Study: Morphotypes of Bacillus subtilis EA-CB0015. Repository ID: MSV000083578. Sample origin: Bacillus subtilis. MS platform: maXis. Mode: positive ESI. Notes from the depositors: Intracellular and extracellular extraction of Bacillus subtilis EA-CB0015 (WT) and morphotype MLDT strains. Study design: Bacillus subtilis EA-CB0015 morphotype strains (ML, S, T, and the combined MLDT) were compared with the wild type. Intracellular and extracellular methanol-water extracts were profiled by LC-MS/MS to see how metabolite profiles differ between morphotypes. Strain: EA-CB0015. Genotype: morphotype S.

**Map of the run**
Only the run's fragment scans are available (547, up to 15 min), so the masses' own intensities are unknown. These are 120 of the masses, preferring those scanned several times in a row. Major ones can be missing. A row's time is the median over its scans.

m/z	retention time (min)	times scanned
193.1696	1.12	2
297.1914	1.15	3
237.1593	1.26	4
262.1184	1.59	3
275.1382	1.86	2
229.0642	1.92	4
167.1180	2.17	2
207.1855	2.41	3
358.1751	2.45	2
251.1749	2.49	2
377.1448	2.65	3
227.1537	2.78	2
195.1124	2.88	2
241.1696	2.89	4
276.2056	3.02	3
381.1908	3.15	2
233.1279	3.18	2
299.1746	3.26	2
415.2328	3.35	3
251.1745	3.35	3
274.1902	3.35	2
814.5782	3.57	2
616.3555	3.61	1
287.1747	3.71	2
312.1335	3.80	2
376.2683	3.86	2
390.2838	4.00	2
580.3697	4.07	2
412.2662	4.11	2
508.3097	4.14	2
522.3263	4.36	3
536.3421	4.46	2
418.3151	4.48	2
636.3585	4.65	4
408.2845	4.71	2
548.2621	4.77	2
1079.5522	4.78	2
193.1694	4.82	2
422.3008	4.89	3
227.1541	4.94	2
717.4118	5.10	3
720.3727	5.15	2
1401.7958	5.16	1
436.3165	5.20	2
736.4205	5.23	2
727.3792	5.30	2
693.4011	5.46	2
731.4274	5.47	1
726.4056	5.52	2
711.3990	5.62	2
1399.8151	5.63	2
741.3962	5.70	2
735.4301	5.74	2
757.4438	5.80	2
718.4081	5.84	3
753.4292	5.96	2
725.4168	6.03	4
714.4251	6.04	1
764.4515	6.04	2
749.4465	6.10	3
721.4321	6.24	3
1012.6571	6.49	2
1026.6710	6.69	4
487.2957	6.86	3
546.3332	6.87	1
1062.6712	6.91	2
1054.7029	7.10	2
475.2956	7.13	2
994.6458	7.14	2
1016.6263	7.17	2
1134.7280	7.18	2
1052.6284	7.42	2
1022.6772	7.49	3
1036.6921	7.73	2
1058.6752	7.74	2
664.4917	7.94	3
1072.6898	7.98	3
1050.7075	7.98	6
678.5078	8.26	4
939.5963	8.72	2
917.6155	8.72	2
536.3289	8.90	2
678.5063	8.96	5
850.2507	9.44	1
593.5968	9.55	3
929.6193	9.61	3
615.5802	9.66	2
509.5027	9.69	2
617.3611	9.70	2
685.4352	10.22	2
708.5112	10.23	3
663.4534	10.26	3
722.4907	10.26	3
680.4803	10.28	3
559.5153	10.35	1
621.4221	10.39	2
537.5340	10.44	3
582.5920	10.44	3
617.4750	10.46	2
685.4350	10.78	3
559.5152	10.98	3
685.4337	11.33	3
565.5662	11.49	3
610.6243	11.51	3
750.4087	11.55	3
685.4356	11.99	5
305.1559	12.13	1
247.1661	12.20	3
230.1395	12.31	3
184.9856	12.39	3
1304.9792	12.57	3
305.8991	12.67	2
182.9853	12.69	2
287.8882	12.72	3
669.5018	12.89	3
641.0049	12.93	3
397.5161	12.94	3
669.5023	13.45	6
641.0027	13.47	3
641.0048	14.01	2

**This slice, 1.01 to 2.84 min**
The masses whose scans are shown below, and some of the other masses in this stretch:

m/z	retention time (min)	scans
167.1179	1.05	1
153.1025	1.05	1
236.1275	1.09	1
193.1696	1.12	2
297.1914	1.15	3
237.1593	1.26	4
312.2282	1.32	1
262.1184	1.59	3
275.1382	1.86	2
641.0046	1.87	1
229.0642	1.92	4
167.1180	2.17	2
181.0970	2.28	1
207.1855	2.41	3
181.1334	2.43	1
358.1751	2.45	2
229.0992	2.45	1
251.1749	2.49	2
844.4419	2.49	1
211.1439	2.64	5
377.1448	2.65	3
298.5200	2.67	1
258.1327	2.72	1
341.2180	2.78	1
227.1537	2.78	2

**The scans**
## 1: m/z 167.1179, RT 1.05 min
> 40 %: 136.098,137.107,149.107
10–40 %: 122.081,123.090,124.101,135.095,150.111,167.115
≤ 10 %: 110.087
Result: Neutral losses: H2O to 149.107. No confident formula. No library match.

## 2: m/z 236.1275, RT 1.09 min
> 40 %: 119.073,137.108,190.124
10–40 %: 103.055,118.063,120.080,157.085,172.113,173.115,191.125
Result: Likely formula C13H17NO3 ([M+H]+, ion C13H18NO3+). Estimated probability 0.84.
Assigned peaks:
103.055 C8H7+ (C5H11NO3 lost)
120.080 C8H10N+ (C5H8O3 lost)
157.085 C8H13O3+ (C5H5N lost)
172.113 C12H14N+ (CH2O2 + H2O lost)
190.124 C12H16NO+ (CH2O2 lost)

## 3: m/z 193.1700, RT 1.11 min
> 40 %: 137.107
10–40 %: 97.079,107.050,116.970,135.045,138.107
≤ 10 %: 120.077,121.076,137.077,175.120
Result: Likely formula C12H20N2 ([M+H]+, ion C12H21N2+). Estimated probability 0.80.
Assigned peaks:
121.076 C7H9N2+ (C5H12 lost)
137.107 C8H13N2+ (C4H8 lost)

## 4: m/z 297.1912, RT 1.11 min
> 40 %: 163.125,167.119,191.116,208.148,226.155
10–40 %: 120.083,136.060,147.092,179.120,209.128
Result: Best ion formula, uncertain: C14H25N4O3+. This scan alone may not settle the call. Estimated probability 0.79.
Assigned peaks:
147.092 C9H11N2+ (C5H14N2O3 lost)
163.125 C10H15N2+ (C4H10N2O3 lost)
167.119 C9H15N2O+ (C5H10N2O2 lost)
191.116 C6H15N4O3+ (C8H10 lost)
209.128 C11H17N2O2+ (C3H8N2O lost)
226.155 C11H20N3O2+ (C3H5NO lost)

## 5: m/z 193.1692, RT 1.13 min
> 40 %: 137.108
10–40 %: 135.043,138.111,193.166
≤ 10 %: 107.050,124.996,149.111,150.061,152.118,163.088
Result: Likely formula C12H20N2 ([M+H]+, ion C12H21N2+). This scan alone may not settle the call. Estimated probability 0.74.
Assigned peaks:
137.108 C8H13N2+ (C4H8 lost)

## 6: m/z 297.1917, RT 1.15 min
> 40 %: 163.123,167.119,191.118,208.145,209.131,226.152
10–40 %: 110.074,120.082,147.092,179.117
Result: Best ion formula, uncertain: C14H25N4O3+. This scan alone may not settle the call. Estimated probability 0.79.
Assigned peaks:
120.082 C8H10N+ (C6H15N3O3 lost)
147.092 C9H11N2+ (C5H14N2O3 lost)
163.123 C10H15N2+ (C4H10N2O3 lost)
167.119 C9H15N2O+ (C5H10N2O2 lost)
179.117 C10H15N2O+ (C4H10N2O2 lost)
191.118 C11H15N2O+ (C3H10N2O2 lost)
208.145 C11H18N3O+ (C3H7NO2 lost)
209.131 C11H17N2O2+ (C3H8N2O lost)

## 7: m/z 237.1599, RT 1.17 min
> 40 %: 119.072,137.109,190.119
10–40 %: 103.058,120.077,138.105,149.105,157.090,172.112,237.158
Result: Best ion formula, uncertain: C13H21N2O2+.

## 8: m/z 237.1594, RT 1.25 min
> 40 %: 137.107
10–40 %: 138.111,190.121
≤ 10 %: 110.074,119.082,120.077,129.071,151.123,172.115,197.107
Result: Best ion formula, uncertain: C13H21N2O2+. Estimated probability 0.60.
Assigned peaks:
119.082 C4H11N2O2+ (C9H10 lost)
129.071 C10H9+
137.107 C8H13N2+ (C5H8O2 lost)
151.123 C9H15N2+ (C4H6O2 lost)

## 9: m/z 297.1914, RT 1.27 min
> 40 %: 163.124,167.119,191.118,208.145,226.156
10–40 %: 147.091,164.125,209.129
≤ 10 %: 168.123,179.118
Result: Best ion formula, uncertain: C14H25N4O3+. Estimated probability 0.80.
Assigned peaks:
147.091 C9H11N2+ (C5H14N2O3 lost)
163.124 C10H15N2+ (C4H10N2O3 lost)
167.119 C9H15N2O+ (C5H10N2O2 lost)
179.118 C10H15N2O+ (C4H10N2O2 lost)
191.118 C11H15N2O+ (C3H10N2O2 lost)
208.145 C11H18N3O+ (C3H7NO2 lost)
209.129 C11H17N2O2+ (C3H8N2O lost)
226.156 C11H20N3O2+ (C3H5NO lost)

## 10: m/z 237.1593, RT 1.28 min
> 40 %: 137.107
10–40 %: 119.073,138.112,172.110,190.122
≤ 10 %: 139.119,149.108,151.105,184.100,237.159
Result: Best ion formula, uncertain: C13H21N2O2+. Estimated probability 0.63.
Assigned peaks:
137.107 C8H13N2+ (C5H8O2 lost)
149.108 C9H13N2+ (C4H8O2 lost)
190.122 C12H16NO+ (CH5NO lost)
237.159 C13H21N2O2+ (precursor)

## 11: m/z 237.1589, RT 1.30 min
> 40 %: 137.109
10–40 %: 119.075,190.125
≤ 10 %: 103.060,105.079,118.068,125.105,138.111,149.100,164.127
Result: Best ion formula, uncertain: C13H21N2O2+. This scan alone may not settle the call. Estimated probability 0.79.
Assigned peaks:
137.109 C8H13N2+ (C5H8O2 lost)
190.125 C12H16NO+ (CH5NO lost)

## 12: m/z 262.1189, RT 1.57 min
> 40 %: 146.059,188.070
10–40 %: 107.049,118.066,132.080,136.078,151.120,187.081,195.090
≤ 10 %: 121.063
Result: [M+H]+ of C13H15N3O3; probably Glycyl-tryptophan, NCC(=O)NC(Cc1c[nH]c2ccccc12)C(=O)O or a near isomer. Estimated probability 0.71. Class: Carboxylic acids and derivatives.
Assigned peaks:
107.049 C7H7O+ (C6H9N3O2 lost)
118.066 C8H8N+ (C5H8N2O3 lost)
132.080 C9H10N+ (C4H6N2O3 lost)
136.078 C8H10NO+ (C5H6N2O2 lost)
146.059 C9H8NO+ (C4H8N2O2 lost)
188.070 C11H10NO2+ (C2H6N2O lost)

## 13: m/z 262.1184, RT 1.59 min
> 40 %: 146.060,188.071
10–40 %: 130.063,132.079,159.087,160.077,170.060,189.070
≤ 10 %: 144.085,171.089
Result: [M+H]+ of C13H15N3O3; a weak lead is Glycyl-tryptophan, NCC(=O)NC(Cc1c[nH]c2ccccc12)C(=O)O or something close to it. Estimated probability 0.68. Class: Carboxylic acids and derivatives.
Assigned peaks:
146.060 C9H8NO+ (C4H8N2O2 lost)
160.077 C10H10NO+ (C3H6N2O2 lost)
170.060 C11H8NO+ (C2H8N2O2 lost)
188.071 C11H10NO2+ (C2H6N2O lost)

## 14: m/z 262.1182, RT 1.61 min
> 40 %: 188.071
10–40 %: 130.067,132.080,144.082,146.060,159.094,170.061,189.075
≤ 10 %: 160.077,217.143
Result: [M+H]+ of C13H15N3O3; a weak lead is Glycyl-tryptophan, NCC(=O)NC(Cc1c[nH]c2ccccc12)C(=O)O or something close to it. Estimated probability 0.63. Class: Carboxylic acids and derivatives.
Assigned peaks:
130.067 C9H8N+ (C4H8N2O3 lost)
132.080 C9H10N+ (C4H6N2O3 lost)
144.082 C10H10N+ (C3H6N2O3 lost)
146.060 C9H8NO+ (C4H8N2O2 lost)
160.077 C10H10NO+ (C3H6N2O2 lost)
170.061 C11H8NO+ (C2H8N2O2 lost)
188.071 C11H10NO2+ (C2H6N2O lost)

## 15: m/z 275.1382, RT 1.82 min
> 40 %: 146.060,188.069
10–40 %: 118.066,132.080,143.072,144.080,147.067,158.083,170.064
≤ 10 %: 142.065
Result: [M+H]+ of C15H18N2O3; a weak lead is 3-(1H-indol-3-yl)-2-(2-methylpropanamido)propanoic acid, CC(C)C(=O)NC(Cc1c[nH]c2ccccc12)C(=O)O or something close to it. Estimated probability 0.51.
Assigned peaks:
118.066 C8H8N+ (C7H11NO3 lost)
132.080 C9H10N+ (C6H9NO3 lost)
142.065 C10H8N+ (C5H11NO3 lost)
143.072 C7H11O3+ (C8H8N2 lost)
144.080 C10H10N+ (C5H9NO3 lost)
146.060 C9H8NO+ (C6H11NO2 lost)
158.083 C7H12NO3+ (C8H7N lost)

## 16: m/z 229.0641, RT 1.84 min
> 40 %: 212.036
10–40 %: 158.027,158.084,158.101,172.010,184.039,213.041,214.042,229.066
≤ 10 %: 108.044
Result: Ion formula C9H13N2O3S+; adduct and structure open. This scan alone may not settle the call.

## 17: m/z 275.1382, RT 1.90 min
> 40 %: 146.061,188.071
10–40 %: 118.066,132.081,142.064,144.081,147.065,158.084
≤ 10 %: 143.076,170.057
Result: [M+H]+ of C15H18N2O3; a weak lead is 3-(1H-indol-3-yl)-2-(2-methylpropanamido)propanoic acid, CC(C)C(=O)NC(Cc1c[nH]c2ccccc12)C(=O)O or something close to it. Estimated probability 0.52.
Assigned peaks:
118.066 C8H8N+ (C7H11NO3 lost)
132.081 C9H10N+ (C6H9NO3 lost)
142.064 C10H8N+ (C5H11NO3 lost)
144.081 C10H10N+ (C5H9NO3 lost)
146.061 C9H8NO+ (C6H11NO2 lost)
188.071 C11H10NO2+ (C4H9NO lost)

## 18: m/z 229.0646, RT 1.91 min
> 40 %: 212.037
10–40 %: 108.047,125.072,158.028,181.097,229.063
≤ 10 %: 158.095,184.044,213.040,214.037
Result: Likely formula C9H12N2O3S ([M+H]+, ion C9H13N2O3S+). Estimated probability 0.88.
Assigned peaks:
108.047 C3H10NOS+ (C6H3NO2 lost)
125.072 C6H9N2O+ (C3H4O2S lost)
158.028 C6H8NO2S+ (C3H5NO lost)
181.097 C9H13N2O2+ (OS lost)
184.044 C8H10NO2S+ (CH3NO lost)
212.037 C9H10NO3S+ (NH3 lost)
229.063 C9H13N2O3S+ (precursor)

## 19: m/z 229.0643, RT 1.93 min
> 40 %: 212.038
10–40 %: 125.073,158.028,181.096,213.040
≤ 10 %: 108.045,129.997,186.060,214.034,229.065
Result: Likely formula C9H12N2O3S ([M+H]+, ion C9H13N2O3S+). Estimated probability 0.89.
Assigned peaks:
108.045 C6H6NO+ (C3H7NO2S lost)
125.073 C6H9N2O+ (C3H4O2S lost)
129.997 C4H4NO2S+ (C5H9NO lost)
158.028 C6H8NO2S+ (C3H5NO lost)
181.096 C9H13N2O2+ (OS lost)
186.060 C8H12NO2S+ (HNCO lost)
212.038 C9H10NO3S+ (NH3 lost)
229.065 C9H13N2O3S+ (precursor)

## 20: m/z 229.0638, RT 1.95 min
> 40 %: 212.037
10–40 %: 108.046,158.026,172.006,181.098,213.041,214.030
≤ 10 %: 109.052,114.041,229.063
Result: Likely formula C9H12N2O3S ([M+H]+, ion C9H13N2O3S+). Estimated probability 0.87.
Assigned peaks:
108.046 C6H6NO+ (C3H7NO2S lost)
158.026 C6H8NO2S+ (C3H5NO lost)
172.006 C6H6NO3S+ (C3H7N lost)
181.098 C9H13N2O2+ (OS lost)
212.037 C9H10NO3S+ (NH3 lost)
229.063 C9H13N2O3S+ (precursor)

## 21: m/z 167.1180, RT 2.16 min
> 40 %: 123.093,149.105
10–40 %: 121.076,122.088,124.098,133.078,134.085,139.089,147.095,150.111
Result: Ion formula C9H15N2O+; adduct and structure open. This scan alone may not settle the call.

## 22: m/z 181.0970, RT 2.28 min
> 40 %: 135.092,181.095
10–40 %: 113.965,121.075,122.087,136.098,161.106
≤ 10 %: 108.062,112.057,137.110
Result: Neutral losses: CH2O2 to 135.092. Formula candidates: C9H13N2O2+ 0.49. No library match.

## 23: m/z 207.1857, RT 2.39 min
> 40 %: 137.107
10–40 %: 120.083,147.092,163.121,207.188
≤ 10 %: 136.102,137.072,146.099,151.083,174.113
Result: Likely formula C13H22N2 ([M+H]+, ion C13H23N2+). Estimated probability 0.81.
Assigned peaks:
120.083 C8H10N+ (C5H13N lost)
137.107 C8H13N2+ (C5H10 lost)
207.188 C13H23N2+ (precursor)

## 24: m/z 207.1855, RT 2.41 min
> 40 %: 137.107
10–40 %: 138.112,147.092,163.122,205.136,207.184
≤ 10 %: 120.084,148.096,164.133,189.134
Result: Likely formula C13H22N2 ([M+H]+, ion C13H23N2+). Estimated probability 0.73.
Assigned peaks:
137.107 C8H13N2+ (C5H10 lost)
207.184 C13H23N2+ (precursor)

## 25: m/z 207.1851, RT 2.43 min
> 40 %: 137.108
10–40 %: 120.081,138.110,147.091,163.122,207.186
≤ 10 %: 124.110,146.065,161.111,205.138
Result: Likely formula C13H22N2 ([M+H]+, ion C13H23N2+). Estimated probability 0.83.
Assigned peaks:
120.081 C8H10N+ (C5H13N lost)
137.108 C8H13N2+ (C5H10 lost)
163.122 C10H15N2+ (C3H8 lost)
207.186 C13H23N2+ (precursor)

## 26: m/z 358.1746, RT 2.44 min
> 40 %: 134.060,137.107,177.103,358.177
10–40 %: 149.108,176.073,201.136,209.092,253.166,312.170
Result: Neutral losses: CH2O2 to 312.170. Formula candidates: C19H24N3O4+ 0.86. If right, neutral C19H23N3O4, [M+H]+. Assuming C19H24N3O4+: assigned ions: 312.170 C18H22N3O2+, 209.092 C10H13N2O3+, 177.103 C10H13N2O+, 176.073 C10H10NO2+, 149.108 C9H13N2+, 137.107 C8H13N2+, 134.060 C8H8NO+. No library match.

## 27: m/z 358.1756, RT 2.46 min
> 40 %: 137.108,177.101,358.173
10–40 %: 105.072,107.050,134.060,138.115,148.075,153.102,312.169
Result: Neutral losses: CH2O2 to 312.169. Low-mass fragments fit 137.108 C8H13N2+, 107.050 C7H7O+. No confident formula. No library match.

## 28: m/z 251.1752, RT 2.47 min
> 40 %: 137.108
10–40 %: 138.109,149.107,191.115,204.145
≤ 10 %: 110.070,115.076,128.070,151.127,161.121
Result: Best ion formula, uncertain: C14H23N2O2+. Estimated probability 0.63.
Assigned peaks:
115.076 C6H11O2+ (C8H12N2 lost)
128.070 C6H10NO2+ (C8H13N lost)
137.108 C8H13N2+ (C6H10O2 lost)
149.107 C9H13N2+ (C5H10O2 lost)

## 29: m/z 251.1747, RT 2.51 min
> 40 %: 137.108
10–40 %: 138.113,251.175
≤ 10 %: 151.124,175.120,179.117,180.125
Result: Best ion formula, uncertain: C14H23N2O2+. Estimated probability 0.87.
Assigned peaks:
137.108 C8H13N2+ (C6H10O2 lost)
179.117 C10H15N2O+ (C4H8O lost)
251.175 C14H23N2O2+ (precursor)

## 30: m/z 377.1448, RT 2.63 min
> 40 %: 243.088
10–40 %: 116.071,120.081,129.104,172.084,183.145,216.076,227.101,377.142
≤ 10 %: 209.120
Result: [M+H]+ of C17H20N4O6; best candidate, uncertain: Riboflavin, Cc1cc2nc3c(=O)[nH]c(=O)nc-3n(CC(O)C(O)C(O)CO)c2cc1C. Estimated probability 0.61. Class: Pteridines and derivatives.
Assigned peaks:
116.071 C5H10NO2+
120.081 C8H10N+
216.076 C11H10N3O2+ (C6H11NO4 lost)
227.101 C5H15N4O6+ (C12H6 lost)
Candidates for C17H20N4O6 [M+H]+, with the chance of each:
Riboflavin, Cc1cc2nc3c(=O)[nH]c(=O)nc-3n(CC(O)C(O)C(O)CO)c2cc1C 0.61
Cc1ccc2c(nc3c(=O)[nH]c(=O)nc-3n2CC(O)C(O)C(O)CO)c1C 0.06
Cc1cc2nc3[nH]c(=O)n(CC(O)C(O)C(O)CO)c(=O)c3nc2cc1C 0.04
not listed 0.29

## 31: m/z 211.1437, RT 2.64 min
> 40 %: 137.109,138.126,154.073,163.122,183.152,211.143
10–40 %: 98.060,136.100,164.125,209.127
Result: [M+H]+ of C11H18N2O2; a weak lead is Cyclo(proline-leucine), CC(C)CC1NC(=O)C2CCCN2C1=O or something close to it. Estimated probability 0.57. Class: Carboxylic acids and derivatives.
Assigned peaks:
98.060 C5H8NO+ (C6H11NO lost)
137.109 C8H13N2+ (C3H6O2 lost)
163.122 C10H15N2+ (CH4O2 lost)
211.143 C11H19N2O2+ (precursor)

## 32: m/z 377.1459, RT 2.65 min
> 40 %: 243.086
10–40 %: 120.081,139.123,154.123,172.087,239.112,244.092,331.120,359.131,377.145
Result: Likely Riboflavin, Cc1cc2nc3c(=O)[nH]c(=O)nc-3n(CC(O)C(O)C(O)CO)c2cc1C (C17H20N4O6, [M+H]+). Estimated probability 0.76.
Assigned peaks:
120.081 C8H10N+
139.123 C8H15N2+
154.123 C9H16NO+
172.087 C10H10N3+
377.145 C17H21N4O6+ (precursor)
Candidates for C17H20N4O6 [M+H]+, with the chance of each:
Riboflavin, Cc1cc2nc3c(=O)[nH]c(=O)nc-3n(CC(O)C(O)C(O)CO)c2cc1C 0.76
Cc1cc2nc3[nH]c(=O)n(CC(O)C(O)C(O)CO)c(=O)c3nc2cc1C 0.08
Cc1ccc2c(nc3c(=O)[nH]c(=O)nc-3n2CC(O)C(O)C(O)CO)c1C 0.08
Cc1ccc2nc3c(=O)[nH]c(=O)nc-3n(CC(O)C(O)C(O)CO)c2c1C 0.04
not listed 0.04

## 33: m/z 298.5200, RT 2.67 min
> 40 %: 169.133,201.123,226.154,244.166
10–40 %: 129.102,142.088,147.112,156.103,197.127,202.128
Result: No confident formula. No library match.

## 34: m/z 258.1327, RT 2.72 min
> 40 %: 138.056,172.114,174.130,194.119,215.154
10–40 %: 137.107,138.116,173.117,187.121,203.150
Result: Neutral losses: CH2O2 + H2O to 194.119. Formula candidates: C12H20NO5+ 0.70. If right, neutral C12H19NO5, [M+H]+. Assuming C12H20NO5+: fragment formulas: 194.119 C11H16NO2+, 138.056 C7H8NO2+. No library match.

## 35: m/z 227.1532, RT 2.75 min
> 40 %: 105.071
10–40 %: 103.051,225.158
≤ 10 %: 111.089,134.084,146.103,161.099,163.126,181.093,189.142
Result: Likely formula C15H18N2 ([M+H]+, ion C15H19N2+). This scan alone may not settle the call. Estimated probability 0.81.
Assigned peaks:
105.071 C8H9+ (C7H10N2 lost)

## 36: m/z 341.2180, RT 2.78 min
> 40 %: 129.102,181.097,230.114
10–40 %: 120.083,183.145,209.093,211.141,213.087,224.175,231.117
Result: Formula candidates: C16H29N4O4+ 0.10. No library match.

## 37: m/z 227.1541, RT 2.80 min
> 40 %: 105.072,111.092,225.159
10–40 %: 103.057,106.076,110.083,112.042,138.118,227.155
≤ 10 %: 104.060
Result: Ion formula C15H19N2+; adduct and structure open. This scan alone may not settle the call. Some main peaks are unassigned, so the spectrum may be mixed.

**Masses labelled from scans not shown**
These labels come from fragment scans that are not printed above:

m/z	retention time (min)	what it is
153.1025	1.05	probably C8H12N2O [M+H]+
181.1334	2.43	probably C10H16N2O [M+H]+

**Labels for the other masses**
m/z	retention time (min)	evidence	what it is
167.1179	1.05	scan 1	unlabelled
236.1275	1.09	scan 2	probably C13H17NO3 [M+H]+
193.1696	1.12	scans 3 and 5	probably C12H20N2 [M+H]+
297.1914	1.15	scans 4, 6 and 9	tentatively C14H25N4O3+
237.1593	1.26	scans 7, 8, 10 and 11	tentatively C13H21N2O2+
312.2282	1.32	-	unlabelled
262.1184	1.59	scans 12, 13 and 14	likely Glycyl-tryptophan or an isomer, C13H15N3O3 [M+H]+
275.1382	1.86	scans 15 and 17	tentatively 3-(1H-indol-3-yl)-2-(2-methylpropanamido)propanoic acid or an isomer, C15H18N2O3 [M+H]+
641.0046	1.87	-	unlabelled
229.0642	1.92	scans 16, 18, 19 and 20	probably C9H12N2O3S [M+H]+
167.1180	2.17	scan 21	probably C9H15N2O+
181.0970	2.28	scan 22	unlabelled
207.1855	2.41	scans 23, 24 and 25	probably C13H22N2 [M+H]+
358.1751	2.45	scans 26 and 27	unlabelled
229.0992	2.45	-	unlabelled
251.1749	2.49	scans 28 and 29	tentatively C14H23N2O2+
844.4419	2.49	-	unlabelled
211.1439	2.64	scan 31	tentatively Cyclo(proline-leucine) or an isomer, C11H18N2O2 [M+H]+
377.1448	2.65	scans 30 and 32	likely Riboflavin, C17H20N4O6 [M+H]+
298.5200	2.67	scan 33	unlabelled
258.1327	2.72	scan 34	unlabelled
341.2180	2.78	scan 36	unlabelled
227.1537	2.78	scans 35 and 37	probably C15H18N2 [M+H]+